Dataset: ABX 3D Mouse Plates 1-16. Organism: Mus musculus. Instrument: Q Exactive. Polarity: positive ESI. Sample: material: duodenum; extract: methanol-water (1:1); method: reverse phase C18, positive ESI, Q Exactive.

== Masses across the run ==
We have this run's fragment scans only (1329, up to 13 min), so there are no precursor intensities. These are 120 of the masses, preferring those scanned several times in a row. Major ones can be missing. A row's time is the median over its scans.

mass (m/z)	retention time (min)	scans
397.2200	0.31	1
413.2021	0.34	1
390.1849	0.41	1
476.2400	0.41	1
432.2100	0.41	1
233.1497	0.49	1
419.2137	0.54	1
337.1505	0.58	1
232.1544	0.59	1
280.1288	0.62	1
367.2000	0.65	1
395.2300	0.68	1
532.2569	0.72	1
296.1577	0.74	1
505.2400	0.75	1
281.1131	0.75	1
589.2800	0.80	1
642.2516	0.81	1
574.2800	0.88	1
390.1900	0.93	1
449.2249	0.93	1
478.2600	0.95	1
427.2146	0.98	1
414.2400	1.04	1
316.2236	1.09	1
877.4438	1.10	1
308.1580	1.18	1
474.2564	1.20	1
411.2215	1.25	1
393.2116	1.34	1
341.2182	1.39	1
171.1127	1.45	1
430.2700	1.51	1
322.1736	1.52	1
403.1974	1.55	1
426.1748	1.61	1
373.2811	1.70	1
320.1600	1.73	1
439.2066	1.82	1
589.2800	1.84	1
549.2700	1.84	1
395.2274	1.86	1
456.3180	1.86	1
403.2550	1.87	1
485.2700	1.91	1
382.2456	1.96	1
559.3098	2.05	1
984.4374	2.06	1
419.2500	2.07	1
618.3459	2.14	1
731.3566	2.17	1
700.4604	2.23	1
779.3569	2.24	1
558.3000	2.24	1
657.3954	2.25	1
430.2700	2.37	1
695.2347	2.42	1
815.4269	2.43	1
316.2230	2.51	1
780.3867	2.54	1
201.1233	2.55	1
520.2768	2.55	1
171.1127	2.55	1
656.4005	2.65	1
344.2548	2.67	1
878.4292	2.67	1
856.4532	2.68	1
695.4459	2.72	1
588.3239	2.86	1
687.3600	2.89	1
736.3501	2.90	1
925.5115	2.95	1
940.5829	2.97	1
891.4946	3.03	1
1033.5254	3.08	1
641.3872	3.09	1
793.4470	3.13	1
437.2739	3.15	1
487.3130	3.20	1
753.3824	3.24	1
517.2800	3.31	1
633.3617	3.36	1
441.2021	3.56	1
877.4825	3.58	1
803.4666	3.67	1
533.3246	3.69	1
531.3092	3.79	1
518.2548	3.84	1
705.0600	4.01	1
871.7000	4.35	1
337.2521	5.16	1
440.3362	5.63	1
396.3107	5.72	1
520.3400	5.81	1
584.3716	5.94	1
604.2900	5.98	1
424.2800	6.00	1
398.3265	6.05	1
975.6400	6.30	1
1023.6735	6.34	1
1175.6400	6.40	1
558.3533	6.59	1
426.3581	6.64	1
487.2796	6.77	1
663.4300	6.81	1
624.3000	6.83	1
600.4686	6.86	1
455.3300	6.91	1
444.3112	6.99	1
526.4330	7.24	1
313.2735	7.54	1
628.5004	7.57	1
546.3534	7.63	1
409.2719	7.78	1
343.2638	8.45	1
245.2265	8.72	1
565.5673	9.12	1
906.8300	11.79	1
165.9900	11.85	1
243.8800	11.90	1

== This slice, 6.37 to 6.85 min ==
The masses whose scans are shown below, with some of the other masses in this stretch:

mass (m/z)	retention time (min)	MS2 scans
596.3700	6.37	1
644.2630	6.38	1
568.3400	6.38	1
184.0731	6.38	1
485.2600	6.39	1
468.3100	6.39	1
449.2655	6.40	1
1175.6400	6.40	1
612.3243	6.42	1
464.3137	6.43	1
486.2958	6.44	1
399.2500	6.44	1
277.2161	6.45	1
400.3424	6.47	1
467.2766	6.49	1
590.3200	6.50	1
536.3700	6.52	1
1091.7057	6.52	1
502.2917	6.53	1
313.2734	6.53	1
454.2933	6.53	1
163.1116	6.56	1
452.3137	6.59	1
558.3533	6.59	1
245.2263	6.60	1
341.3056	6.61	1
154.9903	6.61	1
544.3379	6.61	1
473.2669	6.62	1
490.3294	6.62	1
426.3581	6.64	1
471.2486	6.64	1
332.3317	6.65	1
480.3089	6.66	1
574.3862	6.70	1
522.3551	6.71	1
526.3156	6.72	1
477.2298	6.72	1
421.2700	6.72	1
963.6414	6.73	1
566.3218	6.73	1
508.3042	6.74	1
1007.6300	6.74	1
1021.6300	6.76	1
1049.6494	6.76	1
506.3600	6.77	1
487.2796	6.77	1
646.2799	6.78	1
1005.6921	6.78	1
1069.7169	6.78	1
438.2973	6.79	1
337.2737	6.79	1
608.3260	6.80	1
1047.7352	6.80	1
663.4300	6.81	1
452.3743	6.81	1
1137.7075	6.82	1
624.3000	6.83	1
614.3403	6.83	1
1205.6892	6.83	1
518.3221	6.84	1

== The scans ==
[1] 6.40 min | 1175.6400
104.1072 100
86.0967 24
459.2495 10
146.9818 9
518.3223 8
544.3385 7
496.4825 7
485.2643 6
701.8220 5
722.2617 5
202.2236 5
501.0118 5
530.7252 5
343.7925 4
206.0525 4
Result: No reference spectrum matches. No formula scored well. Small ions: 104.1072 C5H14NO+, 86.0967 C5H12N+.

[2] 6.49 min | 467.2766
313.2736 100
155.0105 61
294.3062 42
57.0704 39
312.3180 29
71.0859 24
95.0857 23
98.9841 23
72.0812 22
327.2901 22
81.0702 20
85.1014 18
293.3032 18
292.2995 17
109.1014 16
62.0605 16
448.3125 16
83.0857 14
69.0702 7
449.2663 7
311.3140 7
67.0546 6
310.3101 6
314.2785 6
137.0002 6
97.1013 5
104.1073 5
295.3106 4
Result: Probably LPG 16:0, C22H45O9P, as [M+H-H2O]+. (p = 0.79).
Peak formulas, by exact mass: 57.0704 = C4H9+; 67.0546 = C5H7+; 69.0702 = C5H9+; 71.0859 = C5H11+; 81.0702 = C6H9+; 83.0857 = C6H11+; 85.1014 = C6H13+; 95.0857 = C7H11+; 97.1013 = C7H13+; 98.9841 = H4O4P+; 109.1014 = C8H13+; 137.0002 = C3H6O4P+; 155.0105 = C3H8O5P+; 313.2736 = C19H37O3+; 327.2901 = C20H39O3+; 449.2663 = C22H42O7P+ loss of H2O

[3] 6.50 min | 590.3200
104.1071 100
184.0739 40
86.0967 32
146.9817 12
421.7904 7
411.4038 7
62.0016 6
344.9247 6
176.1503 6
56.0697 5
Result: Probably LPC 22:6, C30H50NO7P, as [M+Na]+. This ion alone may not settle the call. (p = 0.72).
Peak formulas, by exact mass: 62.0016 = C4N+; 86.0967 = C5H12N+; 104.1071 = C5H14NO+; 146.9817 = C2H5NaO4P+

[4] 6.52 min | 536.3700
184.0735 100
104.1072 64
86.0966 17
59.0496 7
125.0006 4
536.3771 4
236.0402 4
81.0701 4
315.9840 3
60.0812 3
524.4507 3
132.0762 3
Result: Level 3: LPC 19:1 | C27H54NO7P | [M+H]+. Double-bond position and branching are not determined.
Peak formulas, by exact mass: 59.0496 = C3H7O+; 86.0966 = C5H12N+; 104.1072 = C5H14NO+; 125.0006 = C2H6O4P+; 184.0735 = C5H15NO4P+; 536.3771 = precursor

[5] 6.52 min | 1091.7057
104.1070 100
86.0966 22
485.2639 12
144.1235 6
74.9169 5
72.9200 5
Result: Tentatively the lipid LPC 20:3 (C28H52NO7P, [2M+H]+). This ion alone may not settle the call. (p = 0.64).
Peak formulas, by exact mass: 86.0966 = C5H12N+; 104.1070 = C5H14NO+

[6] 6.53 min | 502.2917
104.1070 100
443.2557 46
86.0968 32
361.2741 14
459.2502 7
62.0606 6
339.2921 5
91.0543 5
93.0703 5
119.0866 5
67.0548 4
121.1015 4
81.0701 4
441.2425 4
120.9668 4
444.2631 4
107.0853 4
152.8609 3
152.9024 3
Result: C23H46NNaO7P+; most likely C23H46NO7P as [M+Na]+. No structure assigned. (p = 0.85). Class: Glycerophospholipids. A better scan would help confirm this.
Peak formulas, by exact mass: 62.0606 = C2H8NO+; 67.0548 = C5H7+; 86.0968 = C5H12N+; 91.0543 = C7H7+; 93.0703 = C7H9+; 104.1070 = C5H14NO+; 119.0866 = C9H11+; 121.1015 = C9H13+; 443.2557 = C23H40O6P+; 459.2502 = C21H41NaO7P+ loss of C2H5N

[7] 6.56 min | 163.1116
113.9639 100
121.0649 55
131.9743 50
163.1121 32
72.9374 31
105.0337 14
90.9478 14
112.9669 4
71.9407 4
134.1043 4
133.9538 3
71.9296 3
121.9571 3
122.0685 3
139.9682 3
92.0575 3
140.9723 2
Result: Best ion formula, uncertain: C11H15O+. Much of the strong signal is not assigned to this ion.

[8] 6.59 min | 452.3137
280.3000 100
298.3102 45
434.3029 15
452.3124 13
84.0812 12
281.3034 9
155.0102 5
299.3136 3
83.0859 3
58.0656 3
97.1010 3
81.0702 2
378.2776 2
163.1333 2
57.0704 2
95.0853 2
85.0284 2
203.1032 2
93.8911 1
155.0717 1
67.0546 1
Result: Tentatively the lipid LPE O-17:1 (C22H46NO6P, [M+H]+). (p = 0.64).
Peak formulas, by exact mass: 84.0812 = C5H10N+; 155.0102 = C3H8O5P+; 280.3000 = C19H38N+; 298.3102 = C19H40NO+; 434.3029 = C22H45NO5P+ loss of H2O; 452.3124 = precursor

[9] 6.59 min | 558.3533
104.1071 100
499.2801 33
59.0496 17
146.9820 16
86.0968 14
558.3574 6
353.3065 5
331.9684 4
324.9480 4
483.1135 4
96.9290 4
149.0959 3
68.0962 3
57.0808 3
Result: Comes out with scan 4, and the two masses fit one molecule, C27H54NO7P, as [M+H]+ there and [M+Na]+ here. Tentatively the lipid LPC 19:1 (C27H54NO7P, [M+Na]+). (p = 0.94).
Peak formulas, by exact mass: 59.0496 = C3H7O+; 86.0968 = C5H12N+; 104.1071 = C5H14NO+; 146.9820 = C2H5NaO4P+; 353.3065 = C22H41O3+; 499.2801 = C24H45NaO7P+ loss of C3H9N; 558.3574 = precursor

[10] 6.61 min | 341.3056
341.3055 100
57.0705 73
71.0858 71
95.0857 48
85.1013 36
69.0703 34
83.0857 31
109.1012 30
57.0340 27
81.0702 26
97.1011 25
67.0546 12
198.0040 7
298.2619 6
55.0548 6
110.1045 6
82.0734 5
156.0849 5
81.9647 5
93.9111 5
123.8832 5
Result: Probably MG 18:0, C21H42O4, as [M+H-H2O]+. (p = 0.80).
Peak formulas, by exact mass: 55.0548 = C4H7+; 57.0340 = C3H5O+; 57.0705 = C4H9+; 67.0546 = C5H7+; 69.0703 = C5H9+; 71.0858 = C5H11+; 81.0702 = C6H9+; 83.0857 = C6H11+; 85.1013 = C6H13+; 95.0857 = C7H11+; 97.1011 = C7H13+; 109.1012 = C8H13+; 341.3055 = precursor

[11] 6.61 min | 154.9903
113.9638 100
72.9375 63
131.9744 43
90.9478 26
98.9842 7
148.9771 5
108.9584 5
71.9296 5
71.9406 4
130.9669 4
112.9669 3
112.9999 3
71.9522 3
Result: Likely inorganic or metal-containing ion. (p = 0.80)

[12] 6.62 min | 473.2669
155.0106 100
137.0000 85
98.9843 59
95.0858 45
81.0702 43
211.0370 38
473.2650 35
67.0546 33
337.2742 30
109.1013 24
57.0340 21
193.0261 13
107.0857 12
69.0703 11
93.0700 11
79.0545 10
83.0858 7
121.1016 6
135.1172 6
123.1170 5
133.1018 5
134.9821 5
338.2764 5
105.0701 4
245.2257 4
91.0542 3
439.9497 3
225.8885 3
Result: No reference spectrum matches. Candidate ion formulas, none certain: C24H42O7P+, score 0.34. Small ions: 135.1172 C10H15+, 123.1170 C9H15+, 121.1016 C9H13+, 109.1013 C8H13+, 107.0857 C8H11+, 95.0858 C7H11+, 93.0700 C7H9+, 83.0858 C6H11+, 81.0702 C6H9+, 79.0545 C6H7+, 69.0703 C5H9+, 67.0546 C5H7+, 57.0340 C3H5O+.

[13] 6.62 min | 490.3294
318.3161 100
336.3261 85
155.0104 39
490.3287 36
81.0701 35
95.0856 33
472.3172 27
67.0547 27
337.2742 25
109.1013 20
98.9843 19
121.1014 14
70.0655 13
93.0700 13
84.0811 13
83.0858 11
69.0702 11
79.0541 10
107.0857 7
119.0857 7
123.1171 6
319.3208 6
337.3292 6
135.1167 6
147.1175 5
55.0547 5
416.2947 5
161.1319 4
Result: Probably LPE O-20:3, C25H48NO6P, as [M+H]+. (p = 0.89).
Peak formulas, by exact mass: 55.0547 = C4H7+; 67.0547 = C5H7+; 69.0702 = C5H9+; 70.0655 = C4H8N+; 79.0541 = C6H7+; 81.0701 = C6H9+; 83.0858 = C6H11+; 84.0811 = C5H10N+; 93.0700 = C7H9+; 95.0856 = C7H11+; 98.9843 = H4O4P+; 107.0857 = C8H11+; 109.1013 = C8H13+; 119.0857 = C9H11+; 121.1014 = C9H13+; 123.1171 = C9H15+; 135.1167 = C10H15+; 147.1175 = C11H15+; 155.0104 = C3H8O5P+; 161.1319 = C12H17+; 318.3161 = C22H40N+; 336.3261 = C22H42NO+; 337.2742 = C21H37O3+; 490.3287 = precursor

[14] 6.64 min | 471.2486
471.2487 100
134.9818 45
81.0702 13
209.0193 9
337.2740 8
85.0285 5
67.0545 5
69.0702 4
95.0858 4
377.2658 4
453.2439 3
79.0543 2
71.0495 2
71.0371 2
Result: Tentatively CCCCCC=CCC=CCCCCCCCC(=O)OCC(O)COP(=O)(O)OC or a related isomer (C22H41O7P, [M+Na]+). (p = 0.55). Class: Glycerophospholipids.
Peak formulas, by exact mass: 67.0545 = C5H7+; 69.0702 = C5H9+; 71.0495 = C4H7O+; 79.0543 = C6H7+; 81.0702 = C6H9+; 85.0285 = C4H5O2+; 95.0858 = C7H11+; 134.9818 = CH5NaO4P+; 209.0193 = C4H11NaO6P+; 337.2740 = C21H37O3+; 377.2658 = C21H38NaO4+ loss of CH3O3P; 471.2487 = precursor

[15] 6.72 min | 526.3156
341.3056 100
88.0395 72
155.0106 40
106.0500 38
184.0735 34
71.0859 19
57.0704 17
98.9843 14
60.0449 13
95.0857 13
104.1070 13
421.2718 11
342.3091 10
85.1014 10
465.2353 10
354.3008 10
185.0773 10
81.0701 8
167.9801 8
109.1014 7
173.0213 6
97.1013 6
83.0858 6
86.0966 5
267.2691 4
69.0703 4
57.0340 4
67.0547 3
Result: Tentatively the lipid LPS 18:0 (C24H48NO9P, [M+H]+). (p = 0.92).
Peak formulas, by exact mass: 57.0704 = C4H9+; 60.0449 = C2H6NO+; 71.0859 = C5H11+; 81.0701 = C6H9+; 83.0858 = C6H11+; 85.1014 = C6H13+; 86.0966 = C5H12N+; 88.0395 = C3H6NO2+; 95.0857 = C7H11+; 97.1013 = C7H13+; 98.9843 = H4O4P+; 104.1070 = C5H14NO+; 106.0500 = C3H8NO3+; 109.1014 = C8H13+; 155.0106 = C3H8O5P+; 173.0213 = C3H10O6P+; 184.0735 = C5H15NO4P+; 267.2691 = C18H35O+; 341.3056 = C21H41O3+; 354.3008 = C21H40NO3+; 421.2718 = C21H42O6P+

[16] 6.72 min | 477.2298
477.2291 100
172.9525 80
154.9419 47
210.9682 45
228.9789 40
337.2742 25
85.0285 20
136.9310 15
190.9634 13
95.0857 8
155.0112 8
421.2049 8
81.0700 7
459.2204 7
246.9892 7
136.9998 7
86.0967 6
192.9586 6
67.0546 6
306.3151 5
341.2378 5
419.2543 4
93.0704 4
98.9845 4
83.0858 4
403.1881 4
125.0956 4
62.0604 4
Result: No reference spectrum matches. No formula scored well. Small ions: 95.0857 C7H11+, 93.0704 C7H9+, 86.0967 C5H12N+, 85.0285 C4H5O2+, 81.0700 C6H9+, 67.0546 C5H7+.

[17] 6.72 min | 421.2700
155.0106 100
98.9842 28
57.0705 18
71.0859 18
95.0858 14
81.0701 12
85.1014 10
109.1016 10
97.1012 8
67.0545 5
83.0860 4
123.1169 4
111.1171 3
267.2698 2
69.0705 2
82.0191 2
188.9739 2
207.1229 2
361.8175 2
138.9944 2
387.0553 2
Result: Best ion formula, uncertain: C21H42O6P+. (p = 0.74). Class: Glycerophospholipids.
Peak formulas, by exact mass: 57.0705 = C4H9+; 67.0545 = C5H7+; 71.0859 = C5H11+; 81.0701 = C6H9+; 83.0860 = C6H11+; 85.1014 = C6H13+; 95.0858 = C7H11+; 97.1012 = C7H13+; 98.9842 = H4O4P+; 109.1016 = C8H13+; 155.0106 = C3H8O5P+
Possible structures for C21H41O6P [M+H]+ (probability): CPA(18:0/0:0), CCCCCCCCCCCCCCCCCC(=O)OCC1COP(=O)(O)O1 0.41; none of these 0.59

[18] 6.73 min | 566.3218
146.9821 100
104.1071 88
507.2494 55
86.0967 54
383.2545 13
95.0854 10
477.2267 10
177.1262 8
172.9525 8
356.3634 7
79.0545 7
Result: Probably LPC 20:4, C28H50NO7P, as [M+Na]+. (p = 0.84).
Peak formulas, by exact mass: 79.0545 = C6H7+; 86.0967 = C5H12N+; 95.0854 = C7H11+; 104.1071 = C5H14NO+; 146.9821 = C2H5NaO4P+; 177.1262 = C10H18NaO+; 507.2494 = C25H41NaO7P+ loss of C3H9N

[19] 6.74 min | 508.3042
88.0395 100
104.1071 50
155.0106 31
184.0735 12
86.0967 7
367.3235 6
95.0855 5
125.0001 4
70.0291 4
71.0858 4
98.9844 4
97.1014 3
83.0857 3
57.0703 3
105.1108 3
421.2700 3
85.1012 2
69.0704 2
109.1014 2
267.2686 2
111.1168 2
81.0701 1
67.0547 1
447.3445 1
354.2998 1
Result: Elutes with scan 15, and together they fit one molecule, C24H48NO9P, as [M+H]+ there and [M+H-H2O]+ here. The ion is then C24H47NO8P+.
Peak formulas, by exact mass: 70.0291 = C3H4NO+; 86.0967 = C5H12N+; 88.0395 = C3H6NO2+; 95.0855 = C7H11+; 104.1071 = C5H14NO+; 125.0001 = C2H6O4P+; 155.0106 = C3H8O5P+; 184.0735 = C5H15NO4P+

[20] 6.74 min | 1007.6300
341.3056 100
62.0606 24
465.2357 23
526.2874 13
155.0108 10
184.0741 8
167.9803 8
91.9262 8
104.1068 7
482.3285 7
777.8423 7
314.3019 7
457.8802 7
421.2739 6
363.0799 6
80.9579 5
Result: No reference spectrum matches. No formula scored well. Small ions: 104.1068 C5H14NO+, 62.0606 C2H8NO+.

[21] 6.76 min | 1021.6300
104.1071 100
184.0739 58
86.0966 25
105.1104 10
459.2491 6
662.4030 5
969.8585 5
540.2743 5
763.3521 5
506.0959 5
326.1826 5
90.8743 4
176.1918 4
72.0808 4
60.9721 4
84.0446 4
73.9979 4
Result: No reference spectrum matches. No formula scored well. Small ions: 104.1071 C5H14NO+, 86.0966 C5H12N+.

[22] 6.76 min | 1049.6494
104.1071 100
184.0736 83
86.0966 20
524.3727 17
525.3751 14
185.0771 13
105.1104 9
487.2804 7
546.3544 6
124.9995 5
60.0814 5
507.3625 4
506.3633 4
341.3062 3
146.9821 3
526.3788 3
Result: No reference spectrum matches. No formula scored well. Small ions: 104.1071 C5H14NO+, 86.0966 C5H12N+.

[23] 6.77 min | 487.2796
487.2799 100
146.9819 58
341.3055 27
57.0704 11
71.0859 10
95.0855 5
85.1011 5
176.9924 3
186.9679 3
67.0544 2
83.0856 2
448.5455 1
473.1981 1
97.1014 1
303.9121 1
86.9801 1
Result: Best ion formula, uncertain: C23H45NaO7P+. (p = 0.57).
Peak formulas, by exact mass: 57.0704 = C4H9+; 71.0859 = C5H11+; 85.1011 = C6H13+; 95.0855 = C7H11+; 146.9819 = C2H5NaO4P+; 176.9924 = C3H7NaO5P+; 341.3055 = C21H41O3+; 487.2799 = precursor
Possible structures for C23H45O7P [M+Na]+ (probability): CCCCCCCCCCCCCCCCCC(=O)OCC(O)COP1(=O)OCCO1 (in silico) 0.14; none of these 0.86

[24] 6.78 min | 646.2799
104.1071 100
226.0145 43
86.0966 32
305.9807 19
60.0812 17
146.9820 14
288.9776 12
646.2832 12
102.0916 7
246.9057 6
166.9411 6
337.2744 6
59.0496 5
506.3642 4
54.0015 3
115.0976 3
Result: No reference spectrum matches. No formula scored well. Small ions: 104.1071 C5H14NO+, 102.0916 C5H12NO+, 86.0966 C5H12N+, 60.0812 C3H10N+.

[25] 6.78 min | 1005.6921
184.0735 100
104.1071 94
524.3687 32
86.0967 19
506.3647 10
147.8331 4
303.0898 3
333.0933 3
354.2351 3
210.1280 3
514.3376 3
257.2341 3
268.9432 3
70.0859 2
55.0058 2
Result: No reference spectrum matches. No formula scored well. Small ions: 104.1071 C5H14NO+, 86.0967 C5H12N+.

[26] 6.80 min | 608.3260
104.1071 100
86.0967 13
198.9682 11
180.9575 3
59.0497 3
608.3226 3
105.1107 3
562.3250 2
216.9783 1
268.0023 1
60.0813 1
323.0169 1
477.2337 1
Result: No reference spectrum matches. No formula scored well. Small ions: 104.1071 C5H14NO+, 86.0967 C5H12N+.

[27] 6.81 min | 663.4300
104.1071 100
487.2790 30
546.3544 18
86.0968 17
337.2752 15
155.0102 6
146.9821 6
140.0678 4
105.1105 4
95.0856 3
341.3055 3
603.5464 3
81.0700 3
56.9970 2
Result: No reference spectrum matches. No formula scored well. Small ions: 104.1071 C5H14NO+, 86.0968 C5H12N+.

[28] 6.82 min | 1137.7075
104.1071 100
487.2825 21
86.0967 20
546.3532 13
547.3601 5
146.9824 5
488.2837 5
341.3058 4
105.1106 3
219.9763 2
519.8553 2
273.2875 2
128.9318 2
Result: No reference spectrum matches. No formula scored well. Small ions: 104.1071 C5H14NO+, 86.0967 C5H12N+.

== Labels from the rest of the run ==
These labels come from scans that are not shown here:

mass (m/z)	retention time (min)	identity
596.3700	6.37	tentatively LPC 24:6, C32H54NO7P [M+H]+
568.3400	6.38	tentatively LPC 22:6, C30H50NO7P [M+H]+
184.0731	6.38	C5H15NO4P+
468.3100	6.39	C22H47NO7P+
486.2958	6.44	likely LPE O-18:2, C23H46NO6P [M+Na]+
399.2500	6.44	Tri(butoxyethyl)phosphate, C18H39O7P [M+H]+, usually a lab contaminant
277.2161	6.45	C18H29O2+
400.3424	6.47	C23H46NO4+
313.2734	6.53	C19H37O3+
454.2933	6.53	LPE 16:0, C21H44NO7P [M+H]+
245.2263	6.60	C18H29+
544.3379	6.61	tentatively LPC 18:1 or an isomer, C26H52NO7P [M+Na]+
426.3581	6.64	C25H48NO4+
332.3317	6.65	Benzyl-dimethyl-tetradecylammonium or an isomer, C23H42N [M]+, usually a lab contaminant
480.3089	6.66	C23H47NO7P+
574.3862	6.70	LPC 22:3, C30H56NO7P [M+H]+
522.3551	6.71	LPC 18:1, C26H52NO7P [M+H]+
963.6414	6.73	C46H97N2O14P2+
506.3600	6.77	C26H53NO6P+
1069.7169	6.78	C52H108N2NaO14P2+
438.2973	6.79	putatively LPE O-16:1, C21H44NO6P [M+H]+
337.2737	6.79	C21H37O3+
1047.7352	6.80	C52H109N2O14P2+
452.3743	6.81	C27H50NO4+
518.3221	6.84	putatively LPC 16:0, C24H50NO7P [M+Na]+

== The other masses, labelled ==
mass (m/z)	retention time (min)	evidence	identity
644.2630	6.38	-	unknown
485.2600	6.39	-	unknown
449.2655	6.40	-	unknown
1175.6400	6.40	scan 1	unknown
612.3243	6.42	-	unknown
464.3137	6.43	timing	probably [M+H]+ of the molecule that gives 486.2958 (likely LPE O-18:2)
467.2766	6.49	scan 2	likely LPG 16:0, C22H45O9P [M+H-H2O]+
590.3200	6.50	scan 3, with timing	likely LPC 22:6, C30H50NO7P [M+Na]+, though it may just be [M+2Na-H]+ of the molecule that gives 1091.7057 (tentatively LPC 20:3)
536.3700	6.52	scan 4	LPC 19:1, C27H54NO7P [M+H]+
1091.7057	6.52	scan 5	tentatively LPC 20:3, C28H52NO7P [2M+H]+
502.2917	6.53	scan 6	probably C23H46NO7P [M+Na]+
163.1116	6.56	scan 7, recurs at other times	tentatively C11H15O+ (the spectrum may be mixed) (perhaps background, or a peak's tail)
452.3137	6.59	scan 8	tentatively LPE O-17:1, C22H46NO6P [M+H]+
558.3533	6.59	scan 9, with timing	probably [M+Na]+ of the molecule that gives 536.3700 (LPC 19:1)
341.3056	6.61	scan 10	likely MG 18:0, C21H42O4 [M+H-H2O]+
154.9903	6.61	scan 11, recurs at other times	probably an inorganic or metal-containing ion (perhaps background, or a peak's tail)
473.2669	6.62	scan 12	unknown
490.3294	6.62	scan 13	likely LPE O-20:3, C25H48NO6P [M+H]+
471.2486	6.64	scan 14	tentatively CCCCCC=CCC=CCCCCCCCC(=O)OCC(O)COP(=O)(O)OC or an isomer, C22H41O7P [M+Na]+
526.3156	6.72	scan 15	tentatively LPS 18:0, C24H48NO9P [M+H]+
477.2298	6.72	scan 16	unknown
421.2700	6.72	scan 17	tentatively C21H42O6P+
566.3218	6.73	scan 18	likely LPC 20:4, C28H50NO7P [M+Na]+
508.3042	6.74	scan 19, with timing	probably [M+H-H2O]+ of the molecule that gives 526.3156 (tentatively LPS 18:0)
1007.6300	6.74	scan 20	unknown
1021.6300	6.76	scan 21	unknown
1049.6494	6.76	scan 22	unknown
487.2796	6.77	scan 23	tentatively C23H45NaO7P+
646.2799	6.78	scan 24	unknown
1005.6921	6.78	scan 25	unknown
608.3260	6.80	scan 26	unknown
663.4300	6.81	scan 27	unknown
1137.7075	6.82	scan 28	unknown
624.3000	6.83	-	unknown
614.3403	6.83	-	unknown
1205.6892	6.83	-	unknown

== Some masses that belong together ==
- At 6.44 min, 2 masses probably come from one molecule, likely LPE O-18:2 (C23H46NO6P): 486.2958 [M+Na]+ and 464.3137 [M+H]+.
- At 6.52 min, 2 masses probably come from one molecule, LPC 19:1 (C27H54NO7P): 536.3700 [M+H]+ and 558.3533 [M+Na]+.
- At 6.72 min, 2 masses probably come from one molecule, tentatively LPS 18:0 (C24H48NO9P): 526.3156 [M+H]+ and 508.3042 [M+H-H2O]+.